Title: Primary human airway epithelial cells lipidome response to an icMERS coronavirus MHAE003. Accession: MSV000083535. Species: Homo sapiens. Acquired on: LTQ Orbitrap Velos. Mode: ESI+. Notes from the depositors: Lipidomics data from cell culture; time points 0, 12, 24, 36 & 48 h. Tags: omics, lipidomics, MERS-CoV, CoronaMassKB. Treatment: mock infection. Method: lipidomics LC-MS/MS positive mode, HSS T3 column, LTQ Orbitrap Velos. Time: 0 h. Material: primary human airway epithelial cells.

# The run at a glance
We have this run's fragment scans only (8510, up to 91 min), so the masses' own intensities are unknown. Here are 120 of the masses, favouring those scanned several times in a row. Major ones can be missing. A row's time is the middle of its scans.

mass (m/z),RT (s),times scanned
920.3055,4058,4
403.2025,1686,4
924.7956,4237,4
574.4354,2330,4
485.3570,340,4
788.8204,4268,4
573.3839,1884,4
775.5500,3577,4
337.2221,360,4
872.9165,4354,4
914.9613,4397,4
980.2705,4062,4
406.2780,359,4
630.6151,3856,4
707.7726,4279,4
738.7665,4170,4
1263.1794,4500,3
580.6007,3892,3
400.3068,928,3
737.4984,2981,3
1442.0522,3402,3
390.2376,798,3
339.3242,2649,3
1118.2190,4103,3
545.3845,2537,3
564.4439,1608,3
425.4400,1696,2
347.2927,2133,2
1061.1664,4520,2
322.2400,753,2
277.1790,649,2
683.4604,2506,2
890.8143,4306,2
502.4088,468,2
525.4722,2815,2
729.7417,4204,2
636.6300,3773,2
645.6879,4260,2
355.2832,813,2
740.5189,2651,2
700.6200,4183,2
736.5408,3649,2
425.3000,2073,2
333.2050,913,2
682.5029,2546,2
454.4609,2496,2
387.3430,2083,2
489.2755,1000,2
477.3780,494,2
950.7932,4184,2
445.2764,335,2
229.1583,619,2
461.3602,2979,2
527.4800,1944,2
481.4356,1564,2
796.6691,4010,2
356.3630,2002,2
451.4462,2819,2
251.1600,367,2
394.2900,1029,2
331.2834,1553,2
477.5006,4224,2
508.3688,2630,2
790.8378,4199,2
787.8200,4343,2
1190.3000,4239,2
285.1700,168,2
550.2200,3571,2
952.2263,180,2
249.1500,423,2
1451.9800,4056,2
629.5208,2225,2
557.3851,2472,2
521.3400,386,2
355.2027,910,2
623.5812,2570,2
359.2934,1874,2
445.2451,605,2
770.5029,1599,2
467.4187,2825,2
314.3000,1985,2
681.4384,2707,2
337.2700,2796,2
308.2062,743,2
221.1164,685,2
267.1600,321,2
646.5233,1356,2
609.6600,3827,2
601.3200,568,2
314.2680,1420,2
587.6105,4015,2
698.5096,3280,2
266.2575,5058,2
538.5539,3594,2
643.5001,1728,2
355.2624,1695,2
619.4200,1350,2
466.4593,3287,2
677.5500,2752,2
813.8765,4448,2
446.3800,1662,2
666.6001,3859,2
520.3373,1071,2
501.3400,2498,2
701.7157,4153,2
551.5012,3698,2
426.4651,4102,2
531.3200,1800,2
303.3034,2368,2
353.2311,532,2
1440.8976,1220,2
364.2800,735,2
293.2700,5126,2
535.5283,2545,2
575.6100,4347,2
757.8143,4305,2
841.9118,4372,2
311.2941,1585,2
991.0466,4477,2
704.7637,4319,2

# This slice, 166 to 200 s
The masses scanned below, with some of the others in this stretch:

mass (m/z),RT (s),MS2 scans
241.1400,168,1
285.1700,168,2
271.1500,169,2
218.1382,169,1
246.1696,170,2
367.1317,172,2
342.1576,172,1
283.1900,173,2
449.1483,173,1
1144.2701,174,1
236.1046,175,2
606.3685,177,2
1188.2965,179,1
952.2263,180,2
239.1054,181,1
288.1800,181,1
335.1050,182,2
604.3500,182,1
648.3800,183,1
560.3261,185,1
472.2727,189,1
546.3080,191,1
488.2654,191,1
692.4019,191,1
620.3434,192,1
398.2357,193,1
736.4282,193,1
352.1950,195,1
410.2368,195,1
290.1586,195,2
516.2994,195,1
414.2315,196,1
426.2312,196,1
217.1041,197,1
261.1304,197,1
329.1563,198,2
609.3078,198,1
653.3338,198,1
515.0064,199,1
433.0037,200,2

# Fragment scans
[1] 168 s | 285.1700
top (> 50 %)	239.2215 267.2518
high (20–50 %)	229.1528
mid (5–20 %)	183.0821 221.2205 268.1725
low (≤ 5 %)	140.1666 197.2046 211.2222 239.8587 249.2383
Ion formula C15H25O5+; adduct and structure open. A better scan would help confirm this. Much of the strong signal is not assigned to this ion.

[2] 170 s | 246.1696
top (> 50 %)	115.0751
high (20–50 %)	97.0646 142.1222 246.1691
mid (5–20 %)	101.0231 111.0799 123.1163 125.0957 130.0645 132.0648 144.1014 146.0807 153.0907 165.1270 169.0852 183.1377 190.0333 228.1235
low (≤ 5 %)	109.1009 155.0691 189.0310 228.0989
Best ion formula, uncertain: C12H24NO4+. Confidence 0.89.
Peak assignments:
  97.0646 C6H9O+
  101.0231 C4H5O3+
  109.1009 C8H13+
  111.0799 C7H11O+
  115.0751 C6H11O2+
  123.1163 C9H15+
  125.0957 C8H13O+
  130.0645 C9H8N+
  132.0648 C5H10NO3+
  142.1222 C8H16NO+
  144.1014 C7H14NO2+
  146.0807 C6H12NO3+
  153.0907 C9H13O2+
  165.1270 C11H17O+
  169.0852 C9H13O3+
  183.1377 C11H19O2+
  246.1691 precursor

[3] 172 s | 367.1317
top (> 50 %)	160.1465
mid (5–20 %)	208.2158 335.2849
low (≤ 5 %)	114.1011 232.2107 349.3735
Ion formula C17H23N2O5S+; adduct and structure open. A better scan would help confirm this.

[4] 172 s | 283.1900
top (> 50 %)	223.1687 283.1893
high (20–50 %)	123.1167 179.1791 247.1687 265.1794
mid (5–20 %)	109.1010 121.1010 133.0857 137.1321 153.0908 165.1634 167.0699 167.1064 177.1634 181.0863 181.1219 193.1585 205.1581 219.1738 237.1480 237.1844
Ion C16H27O4+, likely [M+H]+ of C16H26O4; structure open. Confidence 0.87.
Peak assignments:
  109.1010 C8H13+
  121.1010 C9H13+
  123.1167 C9H15+
  137.1321 C10H17+
  153.0908 C9H13O2+
  165.1634 C12H21+
  167.0699 C9H11O3+
  167.1064 C10H15O2+
  177.1634 C13H21+
  179.1791 C13H23+
  181.0863 C10H13O3+
  181.1219 C11H17O2+
  193.1585 C13H21O+
  205.1581 C14H21O+
  219.1738 C15H23O+
  223.1687 C14H23O2+
  237.1480 C14H21O3+
  237.1844 C15H25O2+
  247.1687 C16H23O2+
  265.1794 C16H25O3+
  283.1893 precursor

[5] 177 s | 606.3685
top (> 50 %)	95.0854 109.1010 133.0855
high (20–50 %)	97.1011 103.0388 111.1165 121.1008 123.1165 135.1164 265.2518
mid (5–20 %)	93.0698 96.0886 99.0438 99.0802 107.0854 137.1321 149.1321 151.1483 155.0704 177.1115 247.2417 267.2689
Low-mass fragments fit 155.0704 C8H11O3+, 151.1483 C11H19+, 149.1321 C11H17+, 137.1321 C10H17+, 135.1164 C10H15+, 123.1165 C9H15+, 121.1008 C9H13+, 111.1165 C8H15+, 109.1010 C8H13+, 107.0854 C8H11+, 103.0388 C4H7O3+, 97.1011 C7H13+, 95.0854 C7H11+, 93.0698 C7H9+.

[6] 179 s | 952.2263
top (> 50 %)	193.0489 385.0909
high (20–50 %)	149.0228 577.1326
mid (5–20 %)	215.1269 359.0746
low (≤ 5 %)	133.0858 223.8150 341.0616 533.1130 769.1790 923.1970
Ion C48H42NO20+, likely [M+NH4]+ of C48H38O20; structure open. Confidence 0.76.
Peak assignments:
  149.0228 C8H5O3+
  193.0489 C10H9O4+
  215.1269 C11H19O4+
  359.0746 C18H15O8+
  385.0909 C20H17O8+
  577.1326 C30H25O12+
  769.1790 C40H33O16+
Structure candidates for C48H38O20 [M+NH4]+, most likely first:
  O=C(O)c1ccc(C(=O)OCCOC(=O)c2ccc(C(=O)OCCOC(=O)c3ccc(C(=O)OCCOC(=O)c4ccc(C(=O)OCCOC(=O)c5ccc(C(=O)O)cc5)cc4)cc3)cc2)cc1 (in silico), p=0.14
  O=C(O)c1ccccc1C(=O)OCCOC(=O)c1ccccc1C(=O)OCCOC(=O)c1ccccc1C(=O)OCCOC(=O)c1ccccc1C(=O)OCCOC(=O)c1ccccc1C(=O)O (in silico), p=0.05
  not listed, p=0.81

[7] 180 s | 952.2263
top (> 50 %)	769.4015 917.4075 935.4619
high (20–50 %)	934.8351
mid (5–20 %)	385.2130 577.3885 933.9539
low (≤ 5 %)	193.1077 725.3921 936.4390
Best ion formula, uncertain: C48H42NO20+. A better scan would help confirm this. Much of the strong signal is not assigned to this ion.

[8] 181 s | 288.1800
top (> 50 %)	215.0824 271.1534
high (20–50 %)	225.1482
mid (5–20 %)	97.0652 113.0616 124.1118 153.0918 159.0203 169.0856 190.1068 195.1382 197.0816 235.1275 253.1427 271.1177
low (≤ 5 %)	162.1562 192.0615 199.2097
Ion formula C14H26NO5+; adduct and structure open. Confidence 0.98.
Peak assignments:
  97.0652 C6H9O+
  124.1118 C8H14N+
  153.0918 C9H13O2+
  169.0856 C9H13O3+
  190.1068 C8H16NO4+
  195.1382 C12H19O2+
  225.1482 C13H21O3+
  253.1427 C14H21O4+
  271.1534 C14H23O5+

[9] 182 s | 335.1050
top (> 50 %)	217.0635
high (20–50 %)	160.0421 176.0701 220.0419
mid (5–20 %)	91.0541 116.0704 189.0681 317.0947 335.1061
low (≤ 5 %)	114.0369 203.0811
Neutral formula C16H18N2O4S ([M+H]+); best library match Penicillin G, SMILES CC1(C)SC2C(N=C(O)Cc3ccccc3)C(=O)N2C1C(=O)O.
Peak assignments:
  91.0541 C7H7+ benzyl/tropylium
  114.0369 C5H8NS+
  116.0704 C5H10NO2+
  160.0421 C6H10NO2S+
  176.0701 C10H10NO2+
  203.0811 C11H11N2O2+
  217.0635 C8H13N2O3S+
  220.0419 C11H10NO2S+
  317.0947 C16H17N2O3S+
  335.1061 precursor

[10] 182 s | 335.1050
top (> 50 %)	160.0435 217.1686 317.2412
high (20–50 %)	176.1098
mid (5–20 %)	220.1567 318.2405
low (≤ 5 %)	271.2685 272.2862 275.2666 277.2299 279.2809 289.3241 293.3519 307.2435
Best ion formula, uncertain: C16H19N2O4S+. Much of the strong signal is not assigned to this ion.

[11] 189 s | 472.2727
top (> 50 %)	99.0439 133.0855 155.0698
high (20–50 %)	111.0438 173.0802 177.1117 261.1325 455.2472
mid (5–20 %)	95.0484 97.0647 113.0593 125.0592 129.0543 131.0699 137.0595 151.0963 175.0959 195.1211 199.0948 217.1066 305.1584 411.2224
Ion C20H42NO11+, likely [M+NH4]+ of C20H38O11; structure open. Confidence 0.80.
Peak assignments:
  95.0484 C6H7O+
  97.0647 C6H9O+
  99.0439 C5H7O2+
  111.0438 C6H7O2+
  113.0593 C6H9O2+
  125.0592 C7H9O2+
  129.0543 C6H9O3+
  131.0699 C6H11O3+
  133.0855 C6H13O3+
  137.0595 C8H9O2+
  151.0963 C6H15O4+
  155.0698 C8H11O3+
  173.0802 C8H13O4+
  175.0959 C8H15O4+
  177.1117 C8H17O4+
  195.1211 C8H19O5+
  199.0948 C10H15O4+
  217.1066 C10H17O5+
  411.2224 C18H35O10+
  455.2472 C20H39O11+

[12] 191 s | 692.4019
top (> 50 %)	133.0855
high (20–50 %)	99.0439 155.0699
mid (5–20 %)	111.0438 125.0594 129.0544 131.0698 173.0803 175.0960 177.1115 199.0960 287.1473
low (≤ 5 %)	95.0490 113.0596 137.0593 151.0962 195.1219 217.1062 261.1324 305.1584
Best ion formula, uncertain: C30H62NO16+. Confidence 0.52.
Peak assignments:
  99.0439 C5H7O2+
  111.0438 C6H7O2+
  125.0594 C7H9O2+
  129.0544 C6H9O3+
  131.0698 C6H11O3+
  133.0855 C6H13O3+
  137.0593 C8H9O2+
  155.0699 C8H11O3+
  173.0803 C8H13O4+
  175.0960 C8H15O4+
  177.1115 C8H17O4+
  195.1219 C8H19O5+
  199.0960 C10H15O4+
  287.1473 C14H23O6+

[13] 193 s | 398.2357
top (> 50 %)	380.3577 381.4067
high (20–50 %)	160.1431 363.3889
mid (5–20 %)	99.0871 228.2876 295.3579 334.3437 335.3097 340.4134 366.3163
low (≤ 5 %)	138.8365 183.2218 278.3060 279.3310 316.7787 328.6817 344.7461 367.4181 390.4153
Best ion formula, uncertain: C17H36NO9+. This ion alone may not settle the call. Much of the strong signal is not assigned to this ion.

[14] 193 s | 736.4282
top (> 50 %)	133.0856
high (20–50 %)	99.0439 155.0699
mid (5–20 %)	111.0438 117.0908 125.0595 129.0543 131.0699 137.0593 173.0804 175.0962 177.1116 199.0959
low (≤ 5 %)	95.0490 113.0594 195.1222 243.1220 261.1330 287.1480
Best ion formula, uncertain: C32H66NO17+. Confidence 0.57.
Peak assignments:
  99.0439 C5H7O2+
  111.0438 C6H7O2+
  117.0908 C6H13O2+
  125.0595 C7H9O2+
  129.0543 C6H9O3+
  131.0699 C6H11O3+
  133.0856 C6H13O3+
  137.0593 C8H9O2+
  155.0699 C8H11O3+
  173.0804 C8H13O4+
  175.0962 C8H15O4+
  177.1116 C8H17O4+
  199.0959 C10H15O4+
  243.1220 C12H19O5+
  287.1480 C14H23O6+

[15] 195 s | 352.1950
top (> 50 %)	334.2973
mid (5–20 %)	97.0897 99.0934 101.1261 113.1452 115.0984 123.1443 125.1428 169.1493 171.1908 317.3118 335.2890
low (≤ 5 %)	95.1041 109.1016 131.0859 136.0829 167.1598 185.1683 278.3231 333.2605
Best ion formula, uncertain: C15H30NO8+. A better scan would help confirm this. Much of the strong signal is not assigned to this ion.

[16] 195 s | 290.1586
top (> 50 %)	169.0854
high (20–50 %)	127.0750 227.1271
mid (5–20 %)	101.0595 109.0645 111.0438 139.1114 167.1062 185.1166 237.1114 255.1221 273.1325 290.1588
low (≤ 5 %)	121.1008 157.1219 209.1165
Ion formula C13H24NO6+; adduct and structure open. Confidence 0.99.
Peak assignments:
  101.0595 C5H9O2+
  109.0645 C7H9O+
  111.0438 C6H7O2+
  127.0750 C7H11O2+
  139.1114 C9H15O+
  157.1219 C9H17O2+
  167.1062 C10H15O2+
  169.0854 C9H13O3+
  185.1166 C10H17O3+
  209.1165 C12H17O3+
  227.1271 C12H19O4+
  237.1114 C13H17O4+
  255.1221 C13H19O5+
  273.1325 C13H21O6+
  290.1588 precursor

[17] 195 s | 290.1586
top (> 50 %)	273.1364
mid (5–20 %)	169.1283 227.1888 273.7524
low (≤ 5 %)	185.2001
Ion formula C13H24NO6+; adduct and structure open. A better scan would help confirm this.

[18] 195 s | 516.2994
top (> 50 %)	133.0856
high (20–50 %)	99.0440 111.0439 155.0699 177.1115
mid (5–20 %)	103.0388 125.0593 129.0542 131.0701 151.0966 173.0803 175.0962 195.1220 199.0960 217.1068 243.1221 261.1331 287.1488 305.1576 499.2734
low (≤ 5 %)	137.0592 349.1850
Ion C22H46NO12+, likely [M+NH4]+ of C22H42O12; structure open. Confidence 0.81.
Peak assignments:
  99.0440 C5H7O2+
  103.0388 C4H7O3+
  111.0439 C6H7O2+
  125.0593 C7H9O2+
  129.0542 C6H9O3+
  131.0701 C6H11O3+
  133.0856 C6H13O3+
  137.0592 C8H9O2+
  151.0966 C6H15O4+
  155.0699 C8H11O3+
  173.0803 C8H13O4+
  175.0962 C8H15O4+
  177.1115 C8H17O4+
  195.1220 C8H19O5+
  199.0960 C10H15O4+
  217.1068 C10H17O5+
  243.1221 C12H19O5+
  261.1331 C12H21O6+
  499.2734 C22H43O12+
Structure candidates for C22H42O12 [M+NH4]+, most likely first:
  OCCOCCOCCOCCOC1COC2C(OCCOCCOCCOCCO)COC12, p=0.11
  O=C(CCCCC(=O)OCCOCCOCCOCCO)OCCOCCOCCOCCO, p=0.05
  not listed, p=0.84

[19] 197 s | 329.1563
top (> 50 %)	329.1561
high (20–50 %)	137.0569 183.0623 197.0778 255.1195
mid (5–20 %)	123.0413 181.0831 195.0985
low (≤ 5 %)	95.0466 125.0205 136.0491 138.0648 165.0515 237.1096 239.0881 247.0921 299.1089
Ion C14H26NaO7+, likely [M+Na]+ of C14H26O7; structure open. A better scan would help confirm this. Confidence 0.77.
Peak assignments:
  95.0466 C4H8NaO+
  123.0413 C5H8NaO2+
  125.0205 C4H6NaO3+
  137.0569 C6H10NaO2+
  165.0515 C7H10NaO3+
  181.0831 C8H14NaO3+
  183.0623 C7H12NaO4+
  195.0985 C9H16NaO3+
  197.0778 C8H14NaO4+
  239.0881 C10H16NaO5+
  255.1195 C11H20NaO5+
  329.1561 precursor

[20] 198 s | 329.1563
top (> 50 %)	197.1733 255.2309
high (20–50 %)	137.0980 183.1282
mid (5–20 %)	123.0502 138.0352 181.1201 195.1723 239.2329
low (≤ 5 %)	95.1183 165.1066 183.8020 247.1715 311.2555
Best ion formula, uncertain: C14H26NaO7+. A better scan would help confirm this. Much of the strong signal is not assigned to this ion.

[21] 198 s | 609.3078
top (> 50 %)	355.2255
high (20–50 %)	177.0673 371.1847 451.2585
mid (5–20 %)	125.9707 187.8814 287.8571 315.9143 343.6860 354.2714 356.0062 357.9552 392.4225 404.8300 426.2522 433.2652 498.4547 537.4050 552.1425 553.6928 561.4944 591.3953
Best ion formula, uncertain: C26H50NaO14+. This ion alone may not settle the call. Much of the strong signal is not assigned to this ion.

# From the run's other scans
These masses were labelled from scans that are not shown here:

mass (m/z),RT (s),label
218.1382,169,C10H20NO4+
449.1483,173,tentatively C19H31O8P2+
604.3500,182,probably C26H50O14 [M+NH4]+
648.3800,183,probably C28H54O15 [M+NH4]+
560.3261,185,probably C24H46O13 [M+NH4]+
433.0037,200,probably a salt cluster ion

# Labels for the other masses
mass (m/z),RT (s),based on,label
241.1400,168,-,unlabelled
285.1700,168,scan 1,probably C15H25O5+ (the spectrum may be mixed)
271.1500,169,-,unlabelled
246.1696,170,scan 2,tentatively C12H24NO4+
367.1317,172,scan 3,probably C17H23N2O5S+
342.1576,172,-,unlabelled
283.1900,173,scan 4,probably C16H26O4 [M+H]+
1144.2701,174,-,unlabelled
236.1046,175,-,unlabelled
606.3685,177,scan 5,unlabelled
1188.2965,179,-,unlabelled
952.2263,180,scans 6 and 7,probably C48H38O20 [M+NH4]+
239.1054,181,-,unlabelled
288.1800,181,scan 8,C14H26NO5+
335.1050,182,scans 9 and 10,"putatively Penicillin G, C16H18N2O4S [M+H]+"
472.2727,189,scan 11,probably C20H38O11 [M+NH4]+
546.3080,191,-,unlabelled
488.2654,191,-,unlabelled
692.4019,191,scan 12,tentatively C30H62NO16+
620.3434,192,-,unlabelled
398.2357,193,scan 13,tentatively C17H36NO9+ (the spectrum may be mixed)
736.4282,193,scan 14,tentatively C32H66NO17+
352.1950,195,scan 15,tentatively C15H30NO8+ (the spectrum may be mixed)
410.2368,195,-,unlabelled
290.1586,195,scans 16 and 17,C13H24NO6+
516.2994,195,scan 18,probably C22H42O12 [M+NH4]+
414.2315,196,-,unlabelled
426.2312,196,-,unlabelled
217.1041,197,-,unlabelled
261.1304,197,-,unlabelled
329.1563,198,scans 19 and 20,probably C14H26O7 [M+Na]+
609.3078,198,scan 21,tentatively C26H50NaO14+ (the spectrum may be mixed)
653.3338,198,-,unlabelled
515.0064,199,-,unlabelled